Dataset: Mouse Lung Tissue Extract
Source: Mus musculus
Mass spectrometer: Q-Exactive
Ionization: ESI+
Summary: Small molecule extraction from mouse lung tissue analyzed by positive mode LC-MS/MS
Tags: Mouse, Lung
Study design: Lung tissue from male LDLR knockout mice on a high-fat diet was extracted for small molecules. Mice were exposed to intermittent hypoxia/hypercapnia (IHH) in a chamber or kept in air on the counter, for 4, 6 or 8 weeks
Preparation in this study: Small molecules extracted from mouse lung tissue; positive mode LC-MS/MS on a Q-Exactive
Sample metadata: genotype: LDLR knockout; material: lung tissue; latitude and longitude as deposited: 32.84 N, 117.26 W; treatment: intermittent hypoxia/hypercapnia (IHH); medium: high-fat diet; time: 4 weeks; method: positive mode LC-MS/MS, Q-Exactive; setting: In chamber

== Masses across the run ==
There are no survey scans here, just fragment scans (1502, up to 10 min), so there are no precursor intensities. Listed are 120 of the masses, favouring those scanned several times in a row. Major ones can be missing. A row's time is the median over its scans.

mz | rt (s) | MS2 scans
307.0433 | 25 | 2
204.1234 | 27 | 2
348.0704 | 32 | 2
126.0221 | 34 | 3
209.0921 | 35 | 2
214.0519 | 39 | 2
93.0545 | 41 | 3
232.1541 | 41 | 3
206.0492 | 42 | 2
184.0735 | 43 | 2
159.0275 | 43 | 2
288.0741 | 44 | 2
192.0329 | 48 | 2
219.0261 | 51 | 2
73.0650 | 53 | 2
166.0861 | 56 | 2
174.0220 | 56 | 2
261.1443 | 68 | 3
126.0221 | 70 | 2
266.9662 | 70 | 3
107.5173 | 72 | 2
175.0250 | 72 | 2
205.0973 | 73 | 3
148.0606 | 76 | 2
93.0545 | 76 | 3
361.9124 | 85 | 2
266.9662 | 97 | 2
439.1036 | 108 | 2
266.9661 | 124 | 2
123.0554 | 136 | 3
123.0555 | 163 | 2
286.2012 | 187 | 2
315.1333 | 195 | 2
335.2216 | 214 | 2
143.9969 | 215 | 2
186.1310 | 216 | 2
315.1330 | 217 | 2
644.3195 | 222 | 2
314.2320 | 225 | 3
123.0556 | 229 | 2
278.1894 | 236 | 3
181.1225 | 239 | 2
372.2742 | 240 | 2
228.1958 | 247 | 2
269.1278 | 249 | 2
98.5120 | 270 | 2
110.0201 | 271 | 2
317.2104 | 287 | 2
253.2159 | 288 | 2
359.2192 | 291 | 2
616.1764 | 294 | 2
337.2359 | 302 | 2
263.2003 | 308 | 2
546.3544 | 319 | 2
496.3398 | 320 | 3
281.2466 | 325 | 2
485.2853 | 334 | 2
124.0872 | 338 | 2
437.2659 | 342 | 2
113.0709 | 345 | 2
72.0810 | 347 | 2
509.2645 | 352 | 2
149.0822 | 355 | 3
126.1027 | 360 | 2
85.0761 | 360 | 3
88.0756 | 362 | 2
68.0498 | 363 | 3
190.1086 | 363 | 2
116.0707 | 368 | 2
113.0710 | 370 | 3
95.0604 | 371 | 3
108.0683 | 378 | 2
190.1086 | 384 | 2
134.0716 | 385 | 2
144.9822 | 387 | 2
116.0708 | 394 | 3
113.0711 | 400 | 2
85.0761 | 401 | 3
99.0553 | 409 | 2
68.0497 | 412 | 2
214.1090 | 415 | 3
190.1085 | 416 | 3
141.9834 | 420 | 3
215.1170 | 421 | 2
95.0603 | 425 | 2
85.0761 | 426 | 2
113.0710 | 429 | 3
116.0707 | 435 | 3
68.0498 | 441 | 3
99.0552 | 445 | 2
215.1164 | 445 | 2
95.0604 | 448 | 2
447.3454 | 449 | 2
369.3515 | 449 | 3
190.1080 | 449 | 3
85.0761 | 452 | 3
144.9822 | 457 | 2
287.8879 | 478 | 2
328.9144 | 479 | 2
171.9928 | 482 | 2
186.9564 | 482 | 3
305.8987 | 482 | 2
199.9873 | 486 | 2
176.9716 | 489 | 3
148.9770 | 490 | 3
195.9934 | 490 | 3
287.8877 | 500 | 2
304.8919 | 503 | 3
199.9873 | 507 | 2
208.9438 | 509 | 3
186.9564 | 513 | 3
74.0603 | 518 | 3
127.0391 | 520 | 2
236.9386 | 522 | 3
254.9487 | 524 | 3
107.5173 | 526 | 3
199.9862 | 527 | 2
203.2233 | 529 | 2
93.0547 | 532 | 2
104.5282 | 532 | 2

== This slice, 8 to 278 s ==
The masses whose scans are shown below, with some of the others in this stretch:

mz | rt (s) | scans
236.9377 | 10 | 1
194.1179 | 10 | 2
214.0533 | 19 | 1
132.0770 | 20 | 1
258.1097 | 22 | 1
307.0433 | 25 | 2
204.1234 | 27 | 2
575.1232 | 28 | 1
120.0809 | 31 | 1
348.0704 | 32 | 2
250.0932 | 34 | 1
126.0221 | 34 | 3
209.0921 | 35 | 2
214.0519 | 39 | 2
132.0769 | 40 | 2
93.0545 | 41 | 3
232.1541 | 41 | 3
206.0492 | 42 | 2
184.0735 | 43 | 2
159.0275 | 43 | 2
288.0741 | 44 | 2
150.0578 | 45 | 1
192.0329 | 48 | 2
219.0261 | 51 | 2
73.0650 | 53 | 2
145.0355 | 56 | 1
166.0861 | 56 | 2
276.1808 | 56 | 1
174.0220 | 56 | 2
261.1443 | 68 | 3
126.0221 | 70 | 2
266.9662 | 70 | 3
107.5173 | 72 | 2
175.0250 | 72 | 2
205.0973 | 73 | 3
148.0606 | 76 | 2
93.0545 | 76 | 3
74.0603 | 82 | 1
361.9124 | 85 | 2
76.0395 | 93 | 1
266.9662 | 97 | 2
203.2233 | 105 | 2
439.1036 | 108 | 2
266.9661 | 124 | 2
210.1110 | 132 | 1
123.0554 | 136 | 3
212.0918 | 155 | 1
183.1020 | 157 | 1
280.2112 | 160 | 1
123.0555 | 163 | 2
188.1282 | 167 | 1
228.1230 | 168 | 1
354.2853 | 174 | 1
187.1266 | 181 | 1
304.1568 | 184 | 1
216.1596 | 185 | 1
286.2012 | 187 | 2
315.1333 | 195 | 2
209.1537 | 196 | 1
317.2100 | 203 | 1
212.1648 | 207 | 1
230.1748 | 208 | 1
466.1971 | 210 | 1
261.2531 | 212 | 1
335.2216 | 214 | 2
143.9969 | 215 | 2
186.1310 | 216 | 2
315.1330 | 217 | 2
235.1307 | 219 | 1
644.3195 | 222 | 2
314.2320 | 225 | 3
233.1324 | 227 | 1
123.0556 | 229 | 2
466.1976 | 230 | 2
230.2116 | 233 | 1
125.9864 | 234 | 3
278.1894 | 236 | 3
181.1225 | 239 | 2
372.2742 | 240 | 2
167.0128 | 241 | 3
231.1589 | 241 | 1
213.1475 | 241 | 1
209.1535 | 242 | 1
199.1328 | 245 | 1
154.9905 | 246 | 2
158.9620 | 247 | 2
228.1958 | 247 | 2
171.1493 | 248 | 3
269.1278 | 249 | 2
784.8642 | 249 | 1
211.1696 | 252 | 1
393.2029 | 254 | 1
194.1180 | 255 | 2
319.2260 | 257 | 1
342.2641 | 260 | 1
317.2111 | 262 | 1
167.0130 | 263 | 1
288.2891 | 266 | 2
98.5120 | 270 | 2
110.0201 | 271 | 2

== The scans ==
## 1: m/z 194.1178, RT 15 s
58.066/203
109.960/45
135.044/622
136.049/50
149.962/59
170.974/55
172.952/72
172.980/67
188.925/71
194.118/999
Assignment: Ion formula probably C11H16NO2+. Confidence 0.66.
Annotated peaks: m/z 58.066 C3H8N+; m/z 135.044 C8H7O2+; m/z 194.118 C11H16NO2+ precursor
Structure candidates for C11H16NO2 [M]+, most likely first: (3-carboxyphenyl)methyl-trimethylazanium, C[N+](C)(C)Cc1cccc(C(=O)O)c1: 28%; (4-carboxyphenyl)methyl-trimethylazanium, C[N+](C)(C)Cc1ccc(C(=O)O)cc1: 5%; something else: 67%

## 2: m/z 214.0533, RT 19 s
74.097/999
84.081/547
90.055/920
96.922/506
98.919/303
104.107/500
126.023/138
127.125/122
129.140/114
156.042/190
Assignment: Ion formula probably C9H12NO3S+.

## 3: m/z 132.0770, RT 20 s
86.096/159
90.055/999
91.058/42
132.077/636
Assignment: [M+H]+ of C4H9N3O2, probably Creatine, CN(CC(=O)O)C(=N)N. Confidence 0.89. Likely class: Carboxylic acids and derivatives.
Annotated peaks: m/z 90.055 C3H8NO2+; m/z 132.077 C4H10N3O2+ precursor
Structure candidates for C4H9N3O2 [M+H]+, most likely first: Creatine, CN(CC(=O)O)C(=N)N: 89%; something else: 11%

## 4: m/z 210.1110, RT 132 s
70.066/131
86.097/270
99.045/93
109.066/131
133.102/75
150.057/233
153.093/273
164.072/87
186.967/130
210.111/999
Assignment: Fragments with one fitting formula: 99.045 C5H7O2+, 86.097 C5H12N+, 70.066 C4H8N+. Often a marker: 86.097 (leucine or isoleucine immonium), 70.066 (proline immonium); isomers are possible.

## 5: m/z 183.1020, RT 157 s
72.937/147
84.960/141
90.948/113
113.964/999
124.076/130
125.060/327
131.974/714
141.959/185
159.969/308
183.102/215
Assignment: Reads as inorganic or metal-containing ion. Confidence 0.80.

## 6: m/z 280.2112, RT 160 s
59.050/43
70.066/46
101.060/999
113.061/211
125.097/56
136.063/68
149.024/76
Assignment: Ion C13H30NO5+, likely [M+NH4]+ of C13H26O5; structure open. Confidence 0.97.
Annotated peaks: m/z 59.050 C3H7O+; m/z 101.060 C5H9O2+; m/z 125.097 C8H13O+

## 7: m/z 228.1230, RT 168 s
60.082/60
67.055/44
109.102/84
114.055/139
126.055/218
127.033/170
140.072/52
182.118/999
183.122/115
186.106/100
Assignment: Ion C11H18NO4+, likely [M+H]+ of C11H17NO4; structure open. Confidence 0.95. Likely class: Carboxylic acids and derivatives.
Annotated peaks: m/z 60.082 C3H10N+; m/z 67.055 C5H7+; m/z 114.055 C5H8NO2+; m/z 126.055 C6H8NO2+; m/z 182.118 C10H16NO2+
Structure candidates for C11H17NO4 [M+H]+, most likely first: 2-(2,6-dioxopiperidin-1-yl)-4-methylpentanoic acid, CC(C)CC(C(=O)O)N1C(=O)CCCC1=O: 14%; 2-(2,6-dioxopiperidin-1-yl)-3-methylpentanoic acid, CCC(C)C(C(=O)O)N1C(=O)CCCC1=O: 14%; 2-(2,6-dioxopiperidin-1-yl)hexanoic acid, CCCCC(C(=O)O)N1C(=O)CCCC1=O: 8%; something else: 64%

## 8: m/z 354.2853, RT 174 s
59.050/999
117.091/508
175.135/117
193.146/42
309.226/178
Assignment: Ion C17H40NO6+, likely [M+NH4]+ of C17H36O6; structure open. Confidence 0.97. Likely class: Organooxygen compounds.
Annotated peaks: m/z 59.050 C3H7O+; m/z 117.091 C6H13O2+; m/z 175.135 C12H17N+•; m/z 309.226 C15H33O6+
Structure candidates for C17H36O6 [M+NH4]+, most likely first: CCOCC(C)OCC(C)OCC(C)OCC(C)OCC(C)O: 46%; CCOC(C)COC(C)COC(C)COC(C)COC(C)CO: 29%; something else: 25%

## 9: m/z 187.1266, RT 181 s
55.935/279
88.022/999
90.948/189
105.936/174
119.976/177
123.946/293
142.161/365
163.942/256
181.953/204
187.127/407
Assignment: Ion formula probably C9H19N2S+. This spectrum alone may not be enough to confirm it. Much of the strong signal is not assigned to this ion.

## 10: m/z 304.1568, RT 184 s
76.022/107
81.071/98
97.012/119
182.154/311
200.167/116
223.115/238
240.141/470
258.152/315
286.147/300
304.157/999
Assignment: Ion C14H26NO4S+, likely [M+H]+ of C14H25NO4S; structure open. Confidence 0.94. Likely class: Carboxylic acids and derivatives.
Annotated peaks: m/z 76.022 C2H6NS+; m/z 81.071 C6H9+; m/z 97.012 C5H5S+; m/z 182.154 C11H20NO+; m/z 223.115 C13H19OS+; m/z 240.141 C13H22NOS+; m/z 258.152 C13H24NO2S+; m/z 286.147 C14H24NO3S+; m/z 304.157 C14H26NO4S+ precursor
Structure candidates for C14H25NO4S [M+H]+, most likely first: O=C(O)CCCCCCCCCC1NC(C(=O)O)CS1 (in silico): 15%; something else: 85%

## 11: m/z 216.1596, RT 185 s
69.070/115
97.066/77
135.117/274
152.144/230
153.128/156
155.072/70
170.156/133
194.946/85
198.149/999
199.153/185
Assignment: Ion C11H22NO3+, likely [M+H]+ of C11H21NO3; structure open. Confidence 0.84.
Annotated peaks: m/z 69.070 C5H9+; m/z 97.066 C6H9O+; m/z 135.117 C10H15+; m/z 152.144 C10H18N+; m/z 153.128 C10H17O+; m/z 198.149 C11H20NO2+

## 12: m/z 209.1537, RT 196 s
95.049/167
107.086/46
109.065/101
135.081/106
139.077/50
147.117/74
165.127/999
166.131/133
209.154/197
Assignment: Ion formula C13H21O2+; adduct and structure open. Confidence 0.99.
Annotated peaks: m/z 95.049 C6H7O+; m/z 107.086 C8H11+; m/z 109.065 C7H9O+; m/z 135.081 C9H11O+; m/z 147.117 C11H15+; m/z 165.127 C11H17O+; m/z 209.154 C13H21O2+ precursor

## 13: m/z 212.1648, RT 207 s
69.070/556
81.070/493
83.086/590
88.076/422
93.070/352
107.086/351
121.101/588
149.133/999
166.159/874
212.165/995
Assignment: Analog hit: Dodecanedioic acid | O=C(O)CCCCCCCCCCC(=O)O | [M+H-H2O]+ | delta -0.9840 | +HN -O. That gives C12H22NO2+. Most simply O replaced by NH (such as acid to amide), position undetermined. Treat the relationship as a lead only.
Annotated peaks: m/z 69.070 C5H9+; m/z 81.070 C6H9+; m/z 83.086 C6H11+; m/z 88.076 C4H10NO+; m/z 93.070 C7H9+; m/z 107.086 C8H11+; m/z 121.101 C9H13+; m/z 149.133 C11H17+; m/z 166.159 C11H20N+; m/z 212.165 C12H22NO2+ precursor

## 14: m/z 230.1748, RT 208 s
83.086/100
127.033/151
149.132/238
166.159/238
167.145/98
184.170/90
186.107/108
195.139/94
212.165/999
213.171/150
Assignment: Ion C12H24NO3+, likely [M+H]+ of C12H23NO3; structure open. Confidence 0.94. Likely class: Fatty Acyls.
Annotated peaks: m/z 83.086 C6H11+; m/z 149.132 C11H17+; m/z 166.159 C11H20N+; m/z 184.170 C11H22NO+; m/z 195.139 C12H19O2+; m/z 212.165 C12H22NO2+
Structure candidates for C12H23NO3 [M+H]+, most likely first: 12-amino-12-oxododecanoic acid, NC(=O)CCCCCCCCCCC(=O)O (in silico): 21%; something else: 79%

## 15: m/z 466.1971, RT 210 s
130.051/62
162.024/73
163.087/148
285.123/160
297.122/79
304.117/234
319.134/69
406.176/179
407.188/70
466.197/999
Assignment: Ion C25H28N3O6+, likely [M+H]+ of C25H27N3O6; structure open. Confidence 0.95. Likely class: Tetrapyrroles and derivatives.
Annotated peaks: m/z 163.087 C9H11N2O+; m/z 285.123 C16H17N2O3+; m/z 297.122 C17H17N2O3+; m/z 304.117 C16H18NO5+; m/z 319.134 C21H19O3+; m/z 406.176 C23H24N3O4+; m/z 466.197 C25H28N3O6+ precursor
Structure candidates for C25H27N3O6 [M+H]+, most likely first: Uroerythrin, C=CC1=C(C)C(=O)N=C1C=c1[nH]c(=Cc2[nH]c(O)c(C)c2CCC(=O)O)c(CCC(=O)O)c1C: 29%; C=CC1=C(C)C(=Cc2[nH]c(C=C3NC(=O)C(C)=C3CCC(=O)O)c(CCC(=O)O)c2C)NC1=O: 25%; something else: 46%

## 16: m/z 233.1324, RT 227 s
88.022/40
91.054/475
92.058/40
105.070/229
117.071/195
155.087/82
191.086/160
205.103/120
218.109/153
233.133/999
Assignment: Ion formula C18H17+; adduct and structure open. Confidence 1.00.
Annotated peaks: m/z 91.054 C7H7+; m/z 105.070 C8H9+; m/z 191.086 C15H11+; m/z 205.103 C16H13+; m/z 218.109 C17H14+•; m/z 233.133 C18H17+ precursor
Structure candidates, most likely first: C=CC=C1c2ccccc2CCc2ccccc21 as [M+H]+: 11%; OCCC=C1c2ccccc2CCc2ccccc21 as [M+H-H2O]+: 3%; something else: 86%

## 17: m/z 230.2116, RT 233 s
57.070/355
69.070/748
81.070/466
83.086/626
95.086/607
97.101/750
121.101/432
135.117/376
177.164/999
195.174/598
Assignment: Ion formula C13H28NO2+; adduct and structure open. Confidence 0.99. Likely class: Fatty Acyls.
Annotated peaks: m/z 57.070 C4H9+; m/z 69.070 C5H9+; m/z 81.070 C6H9+; m/z 83.086 C6H11+; m/z 95.086 C7H11+; m/z 97.101 C7H13+; m/z 121.101 C9H13+; m/z 135.117 C10H15+; m/z 177.164 C13H21+; m/z 195.174 C13H23O+

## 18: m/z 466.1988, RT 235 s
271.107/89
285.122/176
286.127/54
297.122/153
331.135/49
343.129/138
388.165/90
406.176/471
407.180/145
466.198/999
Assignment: Ion C25H28N3O6+, likely [M+H]+ of C25H27N3O6; structure open. Confidence 0.74. Likely class: Tetrapyrroles and derivatives.
Annotated peaks: m/z 271.107 C15H15N2O3+; m/z 285.122 C16H17N2O3+; m/z 297.122 C17H17N2O3+; m/z 331.135 C22H19O3+; m/z 343.129 C18H19N2O5+; m/z 388.165 C23H22N3O3+; m/z 406.176 C23H24N3O4+; m/z 466.198 C25H28N3O6+ precursor

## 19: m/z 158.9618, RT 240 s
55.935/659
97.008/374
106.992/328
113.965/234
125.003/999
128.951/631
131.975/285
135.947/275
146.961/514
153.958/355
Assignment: Reads as salt cluster ion. Confidence 0.80.

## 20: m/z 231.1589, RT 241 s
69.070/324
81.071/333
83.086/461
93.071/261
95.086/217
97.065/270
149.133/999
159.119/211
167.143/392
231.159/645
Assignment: Ion C12H23O4+, likely [M+H]+ of C12H22O4; structure open. Confidence 0.96.
Annotated peaks: m/z 69.070 C5H9+; m/z 81.071 C6H9+; m/z 83.086 C6H11+; m/z 93.071 C7H9+; m/z 95.086 C7H11+; m/z 97.065 C6H9O+; m/z 149.133 C11H17+; m/z 167.143 C11H19O+; m/z 231.159 C12H23O4+ precursor
Structure candidates for C12H22O4 [M+H]+, most likely first: Dodecanedioic acid, O=C(O)CCCCCCCCCCC(=O)O: 39%; something else: 61%

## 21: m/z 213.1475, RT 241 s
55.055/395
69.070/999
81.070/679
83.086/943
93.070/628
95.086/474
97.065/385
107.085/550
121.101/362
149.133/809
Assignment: Appears at about the same time as scan 20, and together they fit one molecule, C12H22O4, as [M+H]+ there and [M+H-H2O]+ here. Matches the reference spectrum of Dodecanedioic acid. Formula C12H22O4, ion [M+H-H2O]+, structure OC(=O)CCCCCCCCCCC(=O)O. Chain isomers are possible. Compound class: Lipids and lipid-like molecules / Fatty Acyls.
Annotated peaks: m/z 55.055 C4H7+; m/z 69.070 C5H9+; m/z 81.070 C6H9+; m/z 83.086 C6H11+; m/z 93.070 C7H9+; m/z 95.086 C7H11+; m/z 97.065 C6H9O+; m/z 107.085 C8H11+; m/z 121.101 C9H13+; m/z 149.133 C11H17+

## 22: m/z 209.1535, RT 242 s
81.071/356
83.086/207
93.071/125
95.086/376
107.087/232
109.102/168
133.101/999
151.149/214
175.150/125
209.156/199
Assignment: Ion formula C13H21O2+; adduct and structure open. Confidence 1.00.
Annotated peaks: m/z 81.071 C6H9+; m/z 83.086 C6H11+; m/z 93.071 C7H9+; m/z 95.086 C7H11+; m/z 107.087 C8H11+; m/z 109.102 C8H13+; m/z 133.101 C10H13+; m/z 151.149 C11H19+; m/z 209.156 C13H21O2+ precursor

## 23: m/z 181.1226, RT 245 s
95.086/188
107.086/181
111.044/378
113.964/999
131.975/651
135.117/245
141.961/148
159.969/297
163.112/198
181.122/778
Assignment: Ion formula C11H17O2+; adduct and structure open. A better scan would help confirm this.

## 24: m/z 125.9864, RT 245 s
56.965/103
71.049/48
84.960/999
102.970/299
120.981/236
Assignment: Likely calcium adduct ion: CaC3H4NO2+. Confidence 0.65.

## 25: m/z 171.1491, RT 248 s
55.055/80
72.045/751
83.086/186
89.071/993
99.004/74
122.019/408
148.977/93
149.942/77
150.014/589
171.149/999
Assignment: Tentatively 3-Cyclohexyl-1,1-dimethylurea, CN(C)C(=O)NC1CCCCC1 (C9H18N2O, [M+H]+). Confidence 0.62.
Annotated peaks: m/z 55.055 C4H7+; m/z 72.045 C3H6NO+; m/z 83.086 C6H11+; m/z 89.071 C3H9N2O+; m/z 171.149 C9H19N2O+ precursor
Structure candidates for C9H18N2O [M+H]+, most likely first: 3-Cyclohexyl-1,1-dimethylurea, CN(C)C(=O)NC1CCCCC1: 62%; something else: 38%

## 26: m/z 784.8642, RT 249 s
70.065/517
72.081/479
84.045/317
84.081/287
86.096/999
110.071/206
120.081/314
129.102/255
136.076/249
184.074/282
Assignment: Fragments with one fitting formula: 120.081 C8H10N+, 86.096 C5H12N+, 84.081 C5H10N+, 84.045 C4H6NO+, 72.081 C4H10N+, 70.065 C4H8N+. Often a marker: 120.081 (phenylalanine immonium), 84.081 (lysine or pipecolate immonium), 84.045 (glutamate or glutamine fragment); isomers are possible.

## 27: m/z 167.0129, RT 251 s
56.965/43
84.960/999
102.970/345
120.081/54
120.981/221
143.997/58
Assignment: Reads as inorganic or metal-containing ion. Confidence 0.80.

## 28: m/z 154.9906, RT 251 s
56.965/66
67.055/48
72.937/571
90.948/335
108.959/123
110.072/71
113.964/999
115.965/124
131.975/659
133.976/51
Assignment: Reads as inorganic or metal-containing ion. Confidence 0.80.

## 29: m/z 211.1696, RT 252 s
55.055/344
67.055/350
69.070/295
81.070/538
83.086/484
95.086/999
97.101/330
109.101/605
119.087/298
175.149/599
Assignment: Ion formula C13H23O2+; adduct and structure open. Confidence 1.00.
Annotated peaks: m/z 55.055 C4H7+; m/z 67.055 C5H7+; m/z 69.070 C5H9+; m/z 81.070 C6H9+; m/z 83.086 C6H11+; m/z 95.086 C7H11+; m/z 97.101 C7H13+; m/z 109.101 C8H13+; m/z 175.149 C13H19+

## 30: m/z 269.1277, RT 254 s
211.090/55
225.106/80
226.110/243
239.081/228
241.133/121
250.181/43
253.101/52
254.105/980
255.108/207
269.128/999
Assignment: Ion C16H17N2O2+, likely [M+H]+ of C16H16N2O2; structure open. A better scan would help confirm this. Confidence 0.77.
Annotated peaks: m/z 226.110 C14H14N2O+•; m/z 239.081 C14H11N2O2+; m/z 241.133 C15H17N2O+; m/z 254.105 C15H14N2O2+•; m/z 269.128 C16H17N2O2+ precursor

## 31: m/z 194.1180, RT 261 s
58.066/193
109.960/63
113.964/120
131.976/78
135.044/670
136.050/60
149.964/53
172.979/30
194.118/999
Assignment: Ion C11H16NO2+, likely [M+H]+ of C11H15NO2; structure open. A better scan would help confirm this. Confidence 0.86.
Annotated peaks: m/z 58.066 C3H8N+; m/z 135.044 C8H7O2+; m/z 194.118 C11H16NO2+ precursor
Structure candidates for C11H15NO2 [M+H]+, most likely first: Butyl 4-aminobenzoate, CCCCOC(=O)c1ccc(N)cc1: 25%; CNC(C)Cc1cccc(C(=O)O)c1 (in silico): 3%; 1,3-Benzodioxolylbutanamine, CCC(N)Cc1ccc2c(c1)OCO2: 3%; something else: 69%

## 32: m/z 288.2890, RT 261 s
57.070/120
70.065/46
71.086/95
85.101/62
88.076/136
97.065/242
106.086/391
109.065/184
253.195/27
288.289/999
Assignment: Ion formula C17H38NO2+; adduct and structure open. Confidence 1.00. Likely class: Fatty Acyls.
Annotated peaks: m/z 57.070 C4H9+; m/z 71.086 C5H11+; m/z 85.101 C6H13+; m/z 97.065 C6H9O+; m/z 288.289 C17H38NO2+ precursor

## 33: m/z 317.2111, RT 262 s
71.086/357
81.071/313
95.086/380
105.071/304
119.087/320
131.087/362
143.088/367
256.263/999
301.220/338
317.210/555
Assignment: Ion formula C20H29O3+; adduct and structure open. A better scan would help confirm this.

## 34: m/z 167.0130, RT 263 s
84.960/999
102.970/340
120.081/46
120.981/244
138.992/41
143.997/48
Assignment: Reads as inorganic or metal-containing ion. Confidence 0.80.

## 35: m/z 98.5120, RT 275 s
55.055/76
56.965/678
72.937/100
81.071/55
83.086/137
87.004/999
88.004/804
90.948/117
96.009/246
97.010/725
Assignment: Not annotated.

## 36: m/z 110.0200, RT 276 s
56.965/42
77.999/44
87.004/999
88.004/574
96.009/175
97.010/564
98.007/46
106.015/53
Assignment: Reads as inorganic or metal-containing ion. A better scan would help confirm this. Confidence 0.89.

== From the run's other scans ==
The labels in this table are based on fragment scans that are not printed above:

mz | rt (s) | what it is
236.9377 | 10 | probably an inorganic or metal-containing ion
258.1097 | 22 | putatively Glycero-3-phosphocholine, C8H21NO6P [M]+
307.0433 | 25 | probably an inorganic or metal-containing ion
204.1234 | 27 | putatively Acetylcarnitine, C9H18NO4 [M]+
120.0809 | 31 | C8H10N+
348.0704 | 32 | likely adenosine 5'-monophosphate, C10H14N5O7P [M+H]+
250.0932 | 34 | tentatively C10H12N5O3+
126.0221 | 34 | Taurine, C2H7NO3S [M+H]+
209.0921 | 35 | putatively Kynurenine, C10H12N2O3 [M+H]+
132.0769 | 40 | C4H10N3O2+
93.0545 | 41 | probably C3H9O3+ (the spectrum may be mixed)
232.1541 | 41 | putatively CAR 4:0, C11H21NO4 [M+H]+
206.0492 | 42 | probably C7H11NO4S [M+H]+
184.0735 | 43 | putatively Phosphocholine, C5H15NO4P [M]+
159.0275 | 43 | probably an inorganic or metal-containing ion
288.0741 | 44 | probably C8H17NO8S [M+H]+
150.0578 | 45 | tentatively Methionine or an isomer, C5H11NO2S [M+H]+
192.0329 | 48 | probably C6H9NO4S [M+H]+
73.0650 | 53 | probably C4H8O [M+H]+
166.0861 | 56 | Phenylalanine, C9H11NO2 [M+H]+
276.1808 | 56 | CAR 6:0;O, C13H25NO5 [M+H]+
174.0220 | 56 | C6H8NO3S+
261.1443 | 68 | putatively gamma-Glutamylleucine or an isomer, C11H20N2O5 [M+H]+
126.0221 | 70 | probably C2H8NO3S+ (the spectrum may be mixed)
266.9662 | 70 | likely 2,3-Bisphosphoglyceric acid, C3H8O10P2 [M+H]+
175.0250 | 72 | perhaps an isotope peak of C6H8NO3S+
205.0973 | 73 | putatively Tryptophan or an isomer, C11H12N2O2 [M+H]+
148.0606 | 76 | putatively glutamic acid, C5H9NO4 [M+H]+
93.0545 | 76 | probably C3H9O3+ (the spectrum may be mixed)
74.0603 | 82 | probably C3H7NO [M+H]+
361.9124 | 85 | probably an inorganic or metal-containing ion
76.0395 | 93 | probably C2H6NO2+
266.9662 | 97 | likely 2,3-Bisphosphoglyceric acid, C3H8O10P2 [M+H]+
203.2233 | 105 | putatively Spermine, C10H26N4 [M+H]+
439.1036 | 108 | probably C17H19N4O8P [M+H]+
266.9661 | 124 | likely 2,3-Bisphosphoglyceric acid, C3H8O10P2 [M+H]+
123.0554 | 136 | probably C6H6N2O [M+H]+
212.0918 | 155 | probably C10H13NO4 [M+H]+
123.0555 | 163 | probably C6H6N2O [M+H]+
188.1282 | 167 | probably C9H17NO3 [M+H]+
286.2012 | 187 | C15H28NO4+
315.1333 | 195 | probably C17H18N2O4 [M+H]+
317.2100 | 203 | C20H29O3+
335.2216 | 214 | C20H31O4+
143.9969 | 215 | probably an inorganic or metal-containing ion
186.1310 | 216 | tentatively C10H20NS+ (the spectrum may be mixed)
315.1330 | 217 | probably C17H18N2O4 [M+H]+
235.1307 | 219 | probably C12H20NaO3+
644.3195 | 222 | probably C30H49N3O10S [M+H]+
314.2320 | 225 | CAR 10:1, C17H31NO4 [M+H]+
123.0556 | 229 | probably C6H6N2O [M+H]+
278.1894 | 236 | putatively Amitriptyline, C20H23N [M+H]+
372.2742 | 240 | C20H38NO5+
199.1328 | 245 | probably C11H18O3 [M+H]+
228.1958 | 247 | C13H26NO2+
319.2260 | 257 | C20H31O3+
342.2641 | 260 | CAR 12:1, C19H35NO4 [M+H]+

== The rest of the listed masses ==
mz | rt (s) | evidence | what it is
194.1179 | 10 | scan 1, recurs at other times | tentatively C11H16NO2+ (perhaps background, or a peak's tail)
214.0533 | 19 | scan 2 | tentatively C9H12NO3S+
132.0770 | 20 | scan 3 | likely Creatine, C4H9N3O2 [M+H]+
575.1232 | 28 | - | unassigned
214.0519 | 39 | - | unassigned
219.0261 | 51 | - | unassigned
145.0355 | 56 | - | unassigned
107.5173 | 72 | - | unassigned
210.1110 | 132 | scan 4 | unassigned
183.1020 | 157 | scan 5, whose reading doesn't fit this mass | unassigned
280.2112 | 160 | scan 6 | probably C13H26O5 [M+NH4]+
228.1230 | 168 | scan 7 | probably C11H17NO4 [M+H]+
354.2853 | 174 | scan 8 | probably C17H36O6 [M+NH4]+
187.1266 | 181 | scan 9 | tentatively C9H19N2S+ (the spectrum may be mixed)
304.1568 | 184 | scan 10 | probably C14H25NO4S [M+H]+
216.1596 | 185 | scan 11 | probably C11H21NO3 [M+H]+
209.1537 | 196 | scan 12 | C13H21O2+
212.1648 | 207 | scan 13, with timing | probably [M+H-H2O]+ of the molecule that gives 230.1748 (C12H23NO3)
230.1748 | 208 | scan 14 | probably C12H23NO3 [M+H]+
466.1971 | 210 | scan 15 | probably C25H27N3O6 [M+H]+
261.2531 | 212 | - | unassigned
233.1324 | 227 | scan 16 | C18H17+
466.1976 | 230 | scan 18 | probably C25H27N3O6 [M+H]+
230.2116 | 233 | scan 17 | C13H28NO2+
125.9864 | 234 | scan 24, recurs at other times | probably a calcium adduct ion (perhaps background, or a peak's tail)
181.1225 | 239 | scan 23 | probably C11H17O2+
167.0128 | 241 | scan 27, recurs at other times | probably an inorganic or metal-containing ion (perhaps background, or a peak's tail)
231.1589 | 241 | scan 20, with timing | probably [M+H]+ of the molecule that gives 213.1475 (putatively Dodecanedioic acid or an isomer)
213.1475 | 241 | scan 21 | putatively Dodecanedioic acid or an isomer, C12H22O4 [M+H-H2O]+
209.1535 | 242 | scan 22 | C13H21O2+
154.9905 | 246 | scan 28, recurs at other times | probably an inorganic or metal-containing ion (perhaps background, or a peak's tail)
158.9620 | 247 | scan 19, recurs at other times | probably a salt cluster ion (perhaps background, or a peak's tail)
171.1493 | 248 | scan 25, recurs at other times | tentatively 3-Cyclohexyl-1,1-dimethylurea, C9H18N2O [M+H]+ (perhaps background, or a peak's tail)
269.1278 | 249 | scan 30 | probably C16H16N2O2 [M+H]+
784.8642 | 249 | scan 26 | unassigned
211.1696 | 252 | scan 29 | C13H23O2+
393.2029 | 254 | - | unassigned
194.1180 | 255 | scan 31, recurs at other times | probably C11H15NO2 [M+H]+ (perhaps background, or a peak's tail)
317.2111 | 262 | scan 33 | probably C20H29O3+
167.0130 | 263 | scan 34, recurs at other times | probably an inorganic or metal-containing ion (perhaps background, or a peak's tail)
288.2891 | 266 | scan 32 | C17H38NO2+
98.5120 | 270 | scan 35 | unassigned
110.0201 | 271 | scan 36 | probably an inorganic or metal-containing ion

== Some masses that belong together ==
- At 208 s, 2 masses probably come from one molecule, C12H23NO3: 230.1748 [M+H]+ and 212.1648 [M+H-H2O]+.
- At 241 s, 2 masses probably come from one molecule, putatively Dodecanedioic acid or an isomer (C12H22O4): 213.1475 [M+H-H2O]+ and 231.1589 [M+H]+.